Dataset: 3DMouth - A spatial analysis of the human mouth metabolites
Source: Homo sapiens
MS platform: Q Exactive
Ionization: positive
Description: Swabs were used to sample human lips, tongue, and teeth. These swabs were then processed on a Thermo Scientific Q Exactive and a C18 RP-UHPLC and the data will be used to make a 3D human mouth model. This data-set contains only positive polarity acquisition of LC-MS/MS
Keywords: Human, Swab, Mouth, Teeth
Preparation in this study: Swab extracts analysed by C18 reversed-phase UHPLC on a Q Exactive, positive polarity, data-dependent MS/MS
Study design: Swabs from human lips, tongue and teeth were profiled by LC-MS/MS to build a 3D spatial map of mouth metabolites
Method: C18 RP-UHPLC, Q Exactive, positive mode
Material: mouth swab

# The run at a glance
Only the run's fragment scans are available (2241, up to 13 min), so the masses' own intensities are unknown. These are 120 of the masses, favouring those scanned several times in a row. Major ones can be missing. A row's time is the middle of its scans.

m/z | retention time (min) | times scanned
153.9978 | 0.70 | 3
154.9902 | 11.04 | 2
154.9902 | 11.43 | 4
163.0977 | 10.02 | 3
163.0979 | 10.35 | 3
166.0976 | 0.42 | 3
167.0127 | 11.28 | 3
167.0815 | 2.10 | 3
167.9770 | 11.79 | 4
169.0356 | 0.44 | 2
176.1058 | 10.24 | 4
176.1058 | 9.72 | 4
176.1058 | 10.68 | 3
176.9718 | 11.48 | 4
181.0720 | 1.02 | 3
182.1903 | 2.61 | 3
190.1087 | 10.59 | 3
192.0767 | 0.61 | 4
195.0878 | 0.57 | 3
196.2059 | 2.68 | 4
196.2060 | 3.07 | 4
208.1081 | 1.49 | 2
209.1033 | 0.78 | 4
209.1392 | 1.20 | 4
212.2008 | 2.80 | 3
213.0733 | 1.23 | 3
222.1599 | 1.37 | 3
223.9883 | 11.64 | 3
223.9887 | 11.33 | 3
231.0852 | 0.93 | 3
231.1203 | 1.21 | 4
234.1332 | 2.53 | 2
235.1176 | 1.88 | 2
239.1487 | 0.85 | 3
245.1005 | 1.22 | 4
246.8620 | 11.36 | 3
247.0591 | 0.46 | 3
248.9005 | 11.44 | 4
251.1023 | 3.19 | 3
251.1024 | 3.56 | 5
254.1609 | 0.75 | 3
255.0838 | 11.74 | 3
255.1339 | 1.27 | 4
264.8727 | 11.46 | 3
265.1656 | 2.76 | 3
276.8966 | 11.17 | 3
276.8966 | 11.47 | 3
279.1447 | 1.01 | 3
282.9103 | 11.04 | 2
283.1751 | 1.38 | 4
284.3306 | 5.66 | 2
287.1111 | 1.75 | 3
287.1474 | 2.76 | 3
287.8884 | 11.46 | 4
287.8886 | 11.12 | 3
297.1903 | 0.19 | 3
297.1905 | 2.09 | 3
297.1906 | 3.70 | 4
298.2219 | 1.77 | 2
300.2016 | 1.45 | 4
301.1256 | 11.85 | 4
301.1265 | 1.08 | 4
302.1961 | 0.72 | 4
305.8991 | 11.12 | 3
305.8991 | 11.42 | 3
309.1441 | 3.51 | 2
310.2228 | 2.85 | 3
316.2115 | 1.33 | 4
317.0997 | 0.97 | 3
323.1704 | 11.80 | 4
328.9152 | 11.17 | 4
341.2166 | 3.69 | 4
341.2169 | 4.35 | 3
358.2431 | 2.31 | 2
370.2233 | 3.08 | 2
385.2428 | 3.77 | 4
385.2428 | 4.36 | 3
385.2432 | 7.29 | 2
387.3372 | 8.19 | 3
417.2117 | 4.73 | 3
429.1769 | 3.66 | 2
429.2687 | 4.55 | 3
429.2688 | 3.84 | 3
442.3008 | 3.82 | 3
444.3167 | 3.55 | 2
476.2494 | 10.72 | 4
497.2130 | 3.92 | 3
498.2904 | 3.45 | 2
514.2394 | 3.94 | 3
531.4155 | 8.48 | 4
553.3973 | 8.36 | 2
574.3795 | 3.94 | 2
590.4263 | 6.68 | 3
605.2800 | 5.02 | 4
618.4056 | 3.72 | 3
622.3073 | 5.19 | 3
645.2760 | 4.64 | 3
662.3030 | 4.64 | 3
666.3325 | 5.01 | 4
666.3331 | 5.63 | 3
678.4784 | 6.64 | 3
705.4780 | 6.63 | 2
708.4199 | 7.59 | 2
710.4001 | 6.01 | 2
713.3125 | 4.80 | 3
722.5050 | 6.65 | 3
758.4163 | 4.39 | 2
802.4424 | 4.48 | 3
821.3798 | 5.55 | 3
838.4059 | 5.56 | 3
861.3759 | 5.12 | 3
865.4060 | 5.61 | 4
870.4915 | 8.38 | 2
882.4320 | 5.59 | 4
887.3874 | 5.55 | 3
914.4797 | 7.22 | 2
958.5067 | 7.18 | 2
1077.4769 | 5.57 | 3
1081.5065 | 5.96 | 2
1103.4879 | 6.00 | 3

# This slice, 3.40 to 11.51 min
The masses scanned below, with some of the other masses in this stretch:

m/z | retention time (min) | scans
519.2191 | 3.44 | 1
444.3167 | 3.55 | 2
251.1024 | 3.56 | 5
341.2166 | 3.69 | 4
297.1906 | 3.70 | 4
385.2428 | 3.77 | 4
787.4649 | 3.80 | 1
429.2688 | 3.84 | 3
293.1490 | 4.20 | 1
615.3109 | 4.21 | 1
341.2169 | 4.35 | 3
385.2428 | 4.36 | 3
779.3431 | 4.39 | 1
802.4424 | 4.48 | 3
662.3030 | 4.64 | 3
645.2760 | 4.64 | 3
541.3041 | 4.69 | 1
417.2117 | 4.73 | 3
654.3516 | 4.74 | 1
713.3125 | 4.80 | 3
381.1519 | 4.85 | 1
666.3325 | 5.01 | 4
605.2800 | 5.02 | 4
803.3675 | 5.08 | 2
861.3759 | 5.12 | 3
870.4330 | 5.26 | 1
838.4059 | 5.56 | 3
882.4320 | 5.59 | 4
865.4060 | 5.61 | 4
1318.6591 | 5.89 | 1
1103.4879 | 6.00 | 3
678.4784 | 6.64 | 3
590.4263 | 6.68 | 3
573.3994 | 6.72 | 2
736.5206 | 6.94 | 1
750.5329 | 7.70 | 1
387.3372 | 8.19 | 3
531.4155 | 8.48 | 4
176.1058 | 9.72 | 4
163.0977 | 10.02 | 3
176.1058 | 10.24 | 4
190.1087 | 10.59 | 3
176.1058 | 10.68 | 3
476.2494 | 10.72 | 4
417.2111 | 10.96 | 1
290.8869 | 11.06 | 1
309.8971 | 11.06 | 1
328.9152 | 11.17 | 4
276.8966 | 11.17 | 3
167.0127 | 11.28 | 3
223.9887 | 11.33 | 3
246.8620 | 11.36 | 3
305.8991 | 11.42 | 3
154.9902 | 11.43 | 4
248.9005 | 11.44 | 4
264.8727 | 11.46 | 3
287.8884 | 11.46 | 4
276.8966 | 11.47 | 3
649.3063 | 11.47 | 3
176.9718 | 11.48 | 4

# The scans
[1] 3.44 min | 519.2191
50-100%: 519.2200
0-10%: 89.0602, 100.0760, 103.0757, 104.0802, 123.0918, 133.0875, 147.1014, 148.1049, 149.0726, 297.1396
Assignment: Ion C22H40KO11+, likely [M+K]+ of C22H40O11; structure open. Another ion of the same compound would help confirm this.
Annotated peaks: 519.2200 precursor | 149.0726 C8H14K+ | 147.1014 C7H15O3+ | 103.0757 C5H11O2+ | 89.0602 C4H9O2+

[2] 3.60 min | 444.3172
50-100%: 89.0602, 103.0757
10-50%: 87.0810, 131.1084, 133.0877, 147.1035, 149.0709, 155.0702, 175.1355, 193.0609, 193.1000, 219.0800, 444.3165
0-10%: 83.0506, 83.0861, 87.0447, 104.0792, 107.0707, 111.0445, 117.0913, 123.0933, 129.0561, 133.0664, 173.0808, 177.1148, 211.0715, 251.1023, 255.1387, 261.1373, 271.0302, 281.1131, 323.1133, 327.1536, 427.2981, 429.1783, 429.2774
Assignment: Best ion formula, uncertain: C20H46NO9+.
Annotated peaks: 444.3165 precursor | 193.1000 C15H13+ | 173.0808 C8H13O4+ | 147.1035 C7H15O3+ | 131.1084 C7H15O2+ | 117.0913 C6H13O2+ | 111.0445 C6H7O2+ | 107.0707 C4H11O3+ | 103.0757 C5H11O2+ | 89.0602 C4H9O2+ | 87.0810 C5H11O+ | 87.0447 C4H7O2+ | 83.0861 C6H11+ | 83.0506 C5H7O+

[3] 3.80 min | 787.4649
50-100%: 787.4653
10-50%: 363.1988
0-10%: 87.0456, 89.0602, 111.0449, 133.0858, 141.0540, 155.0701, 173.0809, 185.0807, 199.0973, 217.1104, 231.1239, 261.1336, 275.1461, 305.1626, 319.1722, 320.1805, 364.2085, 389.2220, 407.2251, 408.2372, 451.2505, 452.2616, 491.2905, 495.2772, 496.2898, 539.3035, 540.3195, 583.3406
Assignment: Small ions: 89.0602 C4H9O2+, 87.0456 C4H7O2+. Commonly read as 89.0602 (polyethylene glycol unit), though other structures fit.

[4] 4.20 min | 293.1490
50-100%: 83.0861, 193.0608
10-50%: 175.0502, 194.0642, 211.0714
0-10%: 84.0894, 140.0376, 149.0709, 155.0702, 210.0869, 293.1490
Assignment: Small ions: 83.0861 C6H11+. Formula candidates: C15H21N2O4+, score 0.32.

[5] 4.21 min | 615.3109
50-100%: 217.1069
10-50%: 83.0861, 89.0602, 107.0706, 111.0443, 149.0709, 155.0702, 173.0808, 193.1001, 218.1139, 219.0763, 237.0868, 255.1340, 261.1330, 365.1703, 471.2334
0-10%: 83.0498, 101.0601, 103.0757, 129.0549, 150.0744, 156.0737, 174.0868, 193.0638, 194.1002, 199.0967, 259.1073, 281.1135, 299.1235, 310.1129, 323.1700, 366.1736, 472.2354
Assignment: Best ion formula, uncertain: C29H47N2O12+.
Annotated peaks: 365.1703 C18H25N2O6+ | 323.1700 C14H27O8+ | 310.1129 C11H20NO9+ | 299.1235 C13H19N2O6+ | 281.1135 C13H17N2O5+ | 261.1330 C12H21O6+ | 259.1073 C14H15N2O3+ | 255.1340 C12H19N2O4+ | 237.0868 C11H13N2O4+ | 219.0763 C11H11N2O3+ | 217.1069 C10H17O5+ | 199.0967 C10H15O4+ | 193.1001 C15H13+ | 193.0638 C14H9O+ | 173.0808 C8H13O4+ | 149.0709 C8H9N2O+ | 129.0549 C6H9O3+ | 111.0443 C6H7O2+ | 107.0706 C4H11O3+ | 103.0757 C5H11O2+ | 89.0602 C4H9O2+ | 83.0861 C6H11+

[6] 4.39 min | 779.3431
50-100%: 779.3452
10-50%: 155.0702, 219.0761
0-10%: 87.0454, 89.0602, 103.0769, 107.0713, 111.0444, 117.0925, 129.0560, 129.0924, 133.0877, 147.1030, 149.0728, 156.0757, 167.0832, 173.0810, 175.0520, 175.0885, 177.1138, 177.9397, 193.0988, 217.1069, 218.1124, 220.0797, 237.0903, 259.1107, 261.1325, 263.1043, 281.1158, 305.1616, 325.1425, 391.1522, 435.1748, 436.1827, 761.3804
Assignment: Small ions: 89.0602 C4H9O2+, 87.0454 C4H7O2+. Commonly read as 89.0602 (polyethylene glycol unit), though other structures fit.

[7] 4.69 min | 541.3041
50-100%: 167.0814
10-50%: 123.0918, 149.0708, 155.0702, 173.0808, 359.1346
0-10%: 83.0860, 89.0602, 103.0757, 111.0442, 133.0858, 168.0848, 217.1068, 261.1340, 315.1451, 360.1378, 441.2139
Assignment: Small ions: 89.0602 C4H9O2+, 83.0860 C6H11+.

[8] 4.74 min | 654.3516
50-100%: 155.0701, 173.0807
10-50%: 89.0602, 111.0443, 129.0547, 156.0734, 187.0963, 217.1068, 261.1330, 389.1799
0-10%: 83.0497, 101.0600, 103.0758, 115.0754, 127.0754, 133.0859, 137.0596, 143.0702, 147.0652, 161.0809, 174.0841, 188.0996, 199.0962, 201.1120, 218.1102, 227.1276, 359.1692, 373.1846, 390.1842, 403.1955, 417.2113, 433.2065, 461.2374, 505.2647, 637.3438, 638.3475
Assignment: Small ions: 89.0602 C4H9O2+. Commonly read as 89.0602 (polyethylene glycol unit), though other structures fit. Formula candidates: C33H52NO12+, score 0.26.

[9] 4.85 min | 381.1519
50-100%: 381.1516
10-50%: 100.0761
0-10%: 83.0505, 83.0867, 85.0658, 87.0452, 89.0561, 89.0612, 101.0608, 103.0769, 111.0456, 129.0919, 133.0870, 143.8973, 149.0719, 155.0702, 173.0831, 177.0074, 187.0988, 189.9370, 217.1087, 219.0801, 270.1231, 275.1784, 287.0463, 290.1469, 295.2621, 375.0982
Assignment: Small ions: 89.0612 C4H9O2+, 87.0452 C4H7O2+. Commonly read as 89.0612 (polyethylene glycol unit), though other structures fit.

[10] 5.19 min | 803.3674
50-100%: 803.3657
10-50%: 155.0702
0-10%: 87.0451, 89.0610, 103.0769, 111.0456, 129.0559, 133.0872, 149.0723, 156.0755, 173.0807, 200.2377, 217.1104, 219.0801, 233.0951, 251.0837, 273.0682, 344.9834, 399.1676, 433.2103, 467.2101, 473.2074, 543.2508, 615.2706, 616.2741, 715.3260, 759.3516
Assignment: Small ions: 89.0610 C4H9O2+, 87.0451 C4H7O2+. Commonly read as 89.0610 (polyethylene glycol unit), though other structures fit.

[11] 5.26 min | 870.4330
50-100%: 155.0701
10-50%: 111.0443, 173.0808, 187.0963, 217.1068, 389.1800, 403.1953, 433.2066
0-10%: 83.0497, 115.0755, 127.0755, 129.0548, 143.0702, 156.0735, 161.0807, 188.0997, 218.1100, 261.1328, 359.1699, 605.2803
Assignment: Ion C39H68NO20+, likely [M+NH4]+ of C39H64O20; structure open.
Annotated peaks: 605.2803 C28H45O14+ | 261.1328 C12H21O6+ | 217.1068 C10H17O5+ | 187.0963 C9H15O4+ | 173.0808 C8H13O4+ | 161.0807 C7H13O4+ | 143.0702 C7H11O3+ | 129.0548 C6H9O3+ | 127.0755 C7H11O2+ | 115.0755 C6H11O2+ | 111.0443 C6H7O2+ | 83.0497 C5H7O+
Ranked candidates for C39H64O20 [M+NH4]+: COC(=O)CCCCC(=O)OCCOCCOC(=O)CCCCC(=O)OCCOCCOC(=O)CCCCC(=O)OCCOCCOC(=O)CCCCC(=O)OCCO (in silico), p=13% | other, p=87%

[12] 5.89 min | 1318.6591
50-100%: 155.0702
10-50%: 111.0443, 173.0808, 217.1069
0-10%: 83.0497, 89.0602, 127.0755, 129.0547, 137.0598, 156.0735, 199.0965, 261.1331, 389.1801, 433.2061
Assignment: Best ion formula, uncertain: C60H104NO30+. Another ion of the same compound would help confirm this.
Annotated peaks: 261.1331 C12H21O6+ | 217.1069 C10H17O5+ | 199.0965 C10H15O4+ | 173.0808 C8H13O4+ | 137.0598 C8H9O2+ | 129.0547 C6H9O3+ | 127.0755 C7H11O2+ | 111.0443 C6H7O2+ | 89.0602 C4H9O2+ | 83.0497 C5H7O+

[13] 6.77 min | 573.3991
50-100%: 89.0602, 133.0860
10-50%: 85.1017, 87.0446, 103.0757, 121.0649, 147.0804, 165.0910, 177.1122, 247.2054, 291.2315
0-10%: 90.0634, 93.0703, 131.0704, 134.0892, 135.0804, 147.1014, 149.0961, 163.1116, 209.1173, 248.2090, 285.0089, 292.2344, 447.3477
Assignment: Tentatively CCCCCCCCCc1ccc(OCCOCCOCCOCCOCCOCCOCCOCCO)cc1 or a related isomer (C31H56O9, [M+H]+). Likely class: Phenol ethers.
Annotated peaks: 291.2315 C19H31O2+ | 247.2054 C17H27O+ | 209.1173 C12H17O3+ | 165.0910 C10H13O2+ | 163.1116 C11H15O+ | 149.0961 C10H13O+ | 147.0804 C10H11O+ | 135.0804 C9H11O+ | 121.0649 C8H9O+ | 103.0757 C5H11O2+ | 93.0703 C7H9+ | 87.0446 C4H7O2+ | 85.1017 C6H13+
Ranked candidates for C31H56O9 [M+H]+: CCCCCCCCCc1ccc(OCCOCCOCCOCCOCCOCCOCCOCCO)cc1, p=25% | CCCCCCC(C)(C)c1ccc(OCCOCCOCCOCCOCCOCCOCCOCCO)cc1, p=6% | CCC(C)CCC(CC)c1ccc(OCCOCCOCCOCCOCCOCCOCCOCCO)cc1, p=3% | other, p=66%

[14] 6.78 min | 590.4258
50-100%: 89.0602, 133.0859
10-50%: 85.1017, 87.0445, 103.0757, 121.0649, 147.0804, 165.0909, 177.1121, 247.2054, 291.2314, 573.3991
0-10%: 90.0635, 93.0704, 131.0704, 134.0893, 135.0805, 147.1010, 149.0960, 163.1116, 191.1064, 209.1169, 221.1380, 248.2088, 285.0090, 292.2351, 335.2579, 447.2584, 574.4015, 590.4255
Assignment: Elutes with scan 13, and the two masses fit one molecule, C31H56O9, as [M+H]+ there and [M+NH4]+ here. Tentatively CCCCCCCCCc1ccc(OCCOCCOCCOCCOCCOCCOCCOCCO)cc1 or a related isomer (C31H56O9, [M+NH4]+). Likely class: Phenol ethers.
Annotated peaks: 590.4255 precursor | 573.3991 C31H57O9+ (NH3 lost) | 447.2584 C22H39O9+ | 291.2314 C19H31O2+ | 247.2054 C17H27O+ | 209.1169 C12H17O3+ | 165.0909 C10H13O2+ | 163.1116 C11H15O+ | 149.0960 C10H13O+ | 147.0804 C10H11O+ | 135.0805 C9H11O+ | 131.0704 C6H11O3+ | 121.0649 C8H9O+ | 103.0757 C5H11O2+ | 87.0445 C4H7O2+ | 85.1017 C6H13+
Ranked candidates for C31H56O9 [M+NH4]+: CCCCCCCCCc1ccc(OCCOCCOCCOCCOCCOCCOCCOCCO)cc1, p=30% | CCCCCCC(C)(C)c1ccc(OCCOCCOCCOCCOCCOCCOCCOCCO)cc1, p=20% | other, p=50%

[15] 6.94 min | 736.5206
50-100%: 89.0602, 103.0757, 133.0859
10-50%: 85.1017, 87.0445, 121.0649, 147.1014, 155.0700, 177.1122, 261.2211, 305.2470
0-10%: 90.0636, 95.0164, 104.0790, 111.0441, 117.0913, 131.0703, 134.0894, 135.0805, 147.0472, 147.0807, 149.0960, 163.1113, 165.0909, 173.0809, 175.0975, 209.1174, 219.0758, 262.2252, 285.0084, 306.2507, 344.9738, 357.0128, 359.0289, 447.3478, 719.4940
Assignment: Ion C38H74NO12+, likely [M+NH4]+ of C38H70O12; structure open.
Annotated peaks: 305.2470 C20H33O2+ | 285.0084 C7H9O12+ | 261.2211 C18H29O+ | 177.1122 C8H17O4+ | 175.0975 C8H15O4+ | 173.0809 C8H13O4+ | 165.0909 C10H13O2+ | 149.0960 C10H13O+ | 147.1014 C7H15O3+ | 147.0807 C10H11O+ | 131.0703 C6H11O3+ | 121.0649 C8H9O+ | 117.0913 C6H13O2+ | 103.0757 C5H11O2+ | 89.0602 C4H9O2+ | 87.0445 C4H7O2+ | 85.1017 C6H13+
Ranked candidates for C38H70O12 [M+NH4]+: CCCCCCCCCCc1ccc(OCCOCCOCCOCCOCCOCCOCCOCCOCCOCCOCCO)cc1 (in silico), p=9% | CCCCCCCCCc1ccc(OCCOCCOCCOCCOCCOCCOCCOCCOCCOCCOCCOC)cc1, p=4% | other, p=87%

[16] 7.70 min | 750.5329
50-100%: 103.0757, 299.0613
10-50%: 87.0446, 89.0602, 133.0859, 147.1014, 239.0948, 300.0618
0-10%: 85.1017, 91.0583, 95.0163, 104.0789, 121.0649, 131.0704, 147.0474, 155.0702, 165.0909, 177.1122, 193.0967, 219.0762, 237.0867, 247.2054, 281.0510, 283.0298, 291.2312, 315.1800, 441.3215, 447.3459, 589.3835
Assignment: Small ions: 89.0602 C4H9O2+, 87.0446 C4H7O2+, 85.1017 C6H13+. Commonly read as 89.0602 (polyethylene glycol unit), though other structures fit.

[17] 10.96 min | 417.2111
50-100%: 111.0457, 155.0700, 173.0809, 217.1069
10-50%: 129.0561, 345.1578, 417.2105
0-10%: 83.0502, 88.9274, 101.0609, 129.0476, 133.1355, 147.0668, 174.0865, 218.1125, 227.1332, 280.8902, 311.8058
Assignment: Ion C20H33O9+, likely [M+H]+ of C20H32O9; structure open.
Annotated peaks: 417.2105 precursor | 345.1578 C16H25O8+ (C4H8O lost) | 217.1069 C10H17O5+ | 173.0809 C8H13O4+ | 147.0668 C6H11O4+ | 129.0561 C6H9O3+ | 111.0457 C6H7O2+ | 101.0609 C5H9O2+ | 83.0502 C5H7O+
Ranked candidates for C20H32O9 [M+H]+: O=C1CCCCC(=O)OCCOCCOC(=O)CCCCC(=O)OCCCCO1 (in silico), p=12% | CC1CCOC(=O)CCCCC(=O)OCCOCCOC(=O)CCCCC(=O)O1 (in silico), p=3% | other, p=85%

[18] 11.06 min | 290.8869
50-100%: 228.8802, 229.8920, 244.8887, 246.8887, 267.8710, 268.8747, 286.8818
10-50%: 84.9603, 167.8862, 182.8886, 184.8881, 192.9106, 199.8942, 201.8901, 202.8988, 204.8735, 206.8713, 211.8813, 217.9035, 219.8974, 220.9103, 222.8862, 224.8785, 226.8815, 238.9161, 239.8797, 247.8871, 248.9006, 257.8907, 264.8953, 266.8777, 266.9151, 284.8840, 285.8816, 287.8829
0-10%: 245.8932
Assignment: Likely inorganic or metal-containing ion.

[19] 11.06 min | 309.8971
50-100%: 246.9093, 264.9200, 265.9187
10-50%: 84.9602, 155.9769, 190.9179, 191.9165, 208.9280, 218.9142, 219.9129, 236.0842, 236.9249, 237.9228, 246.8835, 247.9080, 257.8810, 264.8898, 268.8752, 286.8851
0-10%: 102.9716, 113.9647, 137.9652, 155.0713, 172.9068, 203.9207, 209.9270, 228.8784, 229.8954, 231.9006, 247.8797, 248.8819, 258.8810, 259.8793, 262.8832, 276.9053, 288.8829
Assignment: Likely inorganic or metal-containing ion.

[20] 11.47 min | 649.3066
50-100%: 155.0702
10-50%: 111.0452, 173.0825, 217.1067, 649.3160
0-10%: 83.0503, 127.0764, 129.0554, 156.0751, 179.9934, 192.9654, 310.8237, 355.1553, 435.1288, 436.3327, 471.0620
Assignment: Best ion formula, uncertain: C30H49O15+.
Annotated peaks: 649.3160 precursor | 355.1553 C21H23O5+ | 217.1067 C10H17O5+ | 173.0825 C8H13O4+ | 129.0554 C6H9O3+ | 127.0764 C7H11O2+ | 111.0452 C6H7O2+ | 83.0503 C5H7O+
Ranked candidates for C30H48O15 [M+H]+: O=C1CCCCC(=O)OCCOCCOC(=O)CCCCC(=O)OCCOCCOC(=O)CCCCC(=O)OCCOCCO1 (in silico), p=22% | other, p=78%

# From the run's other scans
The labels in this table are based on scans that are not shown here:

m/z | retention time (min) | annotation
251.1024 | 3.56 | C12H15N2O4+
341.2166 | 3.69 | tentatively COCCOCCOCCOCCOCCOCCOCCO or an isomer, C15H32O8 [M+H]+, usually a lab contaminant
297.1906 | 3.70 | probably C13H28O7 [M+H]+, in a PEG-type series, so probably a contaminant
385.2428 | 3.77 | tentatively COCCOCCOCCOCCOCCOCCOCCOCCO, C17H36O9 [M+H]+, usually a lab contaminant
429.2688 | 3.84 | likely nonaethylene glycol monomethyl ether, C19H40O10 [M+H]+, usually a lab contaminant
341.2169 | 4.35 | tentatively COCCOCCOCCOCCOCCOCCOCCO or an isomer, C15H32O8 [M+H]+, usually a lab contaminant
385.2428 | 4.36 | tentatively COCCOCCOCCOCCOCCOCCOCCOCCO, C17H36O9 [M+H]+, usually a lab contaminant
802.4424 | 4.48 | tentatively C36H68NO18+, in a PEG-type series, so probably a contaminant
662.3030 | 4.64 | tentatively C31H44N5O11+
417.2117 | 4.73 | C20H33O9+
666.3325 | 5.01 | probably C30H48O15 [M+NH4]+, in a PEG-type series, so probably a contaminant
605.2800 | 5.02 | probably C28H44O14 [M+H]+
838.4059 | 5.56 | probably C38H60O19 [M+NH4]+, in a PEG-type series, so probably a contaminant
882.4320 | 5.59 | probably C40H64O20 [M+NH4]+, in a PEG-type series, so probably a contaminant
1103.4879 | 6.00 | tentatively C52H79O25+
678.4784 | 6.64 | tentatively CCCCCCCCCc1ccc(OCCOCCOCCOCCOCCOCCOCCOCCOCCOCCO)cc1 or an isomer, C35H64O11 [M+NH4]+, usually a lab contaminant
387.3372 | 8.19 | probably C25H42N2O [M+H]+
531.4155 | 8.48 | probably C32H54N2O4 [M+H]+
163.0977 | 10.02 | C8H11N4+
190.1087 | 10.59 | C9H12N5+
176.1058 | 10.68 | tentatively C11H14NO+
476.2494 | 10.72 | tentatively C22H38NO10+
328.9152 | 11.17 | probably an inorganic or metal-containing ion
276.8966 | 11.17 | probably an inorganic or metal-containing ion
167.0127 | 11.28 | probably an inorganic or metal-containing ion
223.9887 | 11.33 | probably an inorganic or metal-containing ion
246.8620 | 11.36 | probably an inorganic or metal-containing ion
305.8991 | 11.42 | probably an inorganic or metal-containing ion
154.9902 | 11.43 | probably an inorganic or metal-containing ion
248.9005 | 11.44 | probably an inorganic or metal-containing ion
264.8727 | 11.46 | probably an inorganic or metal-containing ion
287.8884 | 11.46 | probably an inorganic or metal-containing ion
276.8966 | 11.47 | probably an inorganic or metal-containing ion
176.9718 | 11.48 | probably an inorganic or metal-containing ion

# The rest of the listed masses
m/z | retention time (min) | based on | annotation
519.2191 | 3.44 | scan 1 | probably C22H40O11 [M+K]+
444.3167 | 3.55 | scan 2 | tentatively C20H46NO9+, in a PEG-type series, so probably a contaminant
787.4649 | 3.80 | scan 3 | unassigned
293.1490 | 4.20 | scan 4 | unassigned
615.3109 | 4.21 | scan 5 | tentatively C29H47N2O12+
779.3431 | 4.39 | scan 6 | unassigned
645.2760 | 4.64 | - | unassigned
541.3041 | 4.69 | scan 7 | unassigned
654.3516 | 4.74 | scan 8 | unassigned
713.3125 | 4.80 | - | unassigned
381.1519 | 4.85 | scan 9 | unassigned
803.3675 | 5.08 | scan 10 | unassigned
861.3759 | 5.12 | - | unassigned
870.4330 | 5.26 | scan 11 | probably C39H64O20 [M+NH4]+
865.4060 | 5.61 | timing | probably [M+H]+ of the molecule that gives 882.4320 (C40H64O20), in a PEG-type series, so probably a contaminant
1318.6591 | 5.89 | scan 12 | tentatively C60H104NO30+
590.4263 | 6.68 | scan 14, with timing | probably [M+NH4]+ of the molecule that gives 573.3994 (tentatively CCCCCCCCCc1ccc(OCCOCCOCCOCCOCCOCCOCCOCCO)cc1 or an isomer), usually a lab contaminant
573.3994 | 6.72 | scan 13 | tentatively CCCCCCCCCc1ccc(OCCOCCOCCOCCOCCOCCOCCOCCO)cc1 or an isomer, C31H56O9 [M+H]+, usually a lab contaminant
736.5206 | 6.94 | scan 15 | probably C38H70O12 [M+NH4]+
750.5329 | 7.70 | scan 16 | unassigned
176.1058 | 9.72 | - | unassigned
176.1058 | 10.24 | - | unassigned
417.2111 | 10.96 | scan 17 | probably C20H32O9 [M+H]+
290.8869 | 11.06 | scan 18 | probably an inorganic or metal-containing ion
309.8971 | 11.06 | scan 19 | probably an inorganic or metal-containing ion
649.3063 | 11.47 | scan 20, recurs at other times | tentatively C30H49O15+ (perhaps background, or a peak's tail)

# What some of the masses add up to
- At 5.59 min, 2 masses probably come from one molecule, C40H64O20, in a PEG-type series, so probably a contaminant: 882.4320 [M+NH4]+ and 865.4060 [M+H]+.
- At 6.72 min, 2 masses probably come from one molecule, tentatively CCCCCCCCCc1ccc(OCCOCCOCCOCCOCCOCCOCCOCCO)cc1 or an isomer (C31H56O9), usually a lab contaminant: 573.3994 [M+H]+ and 590.4263 [M+NH4]+.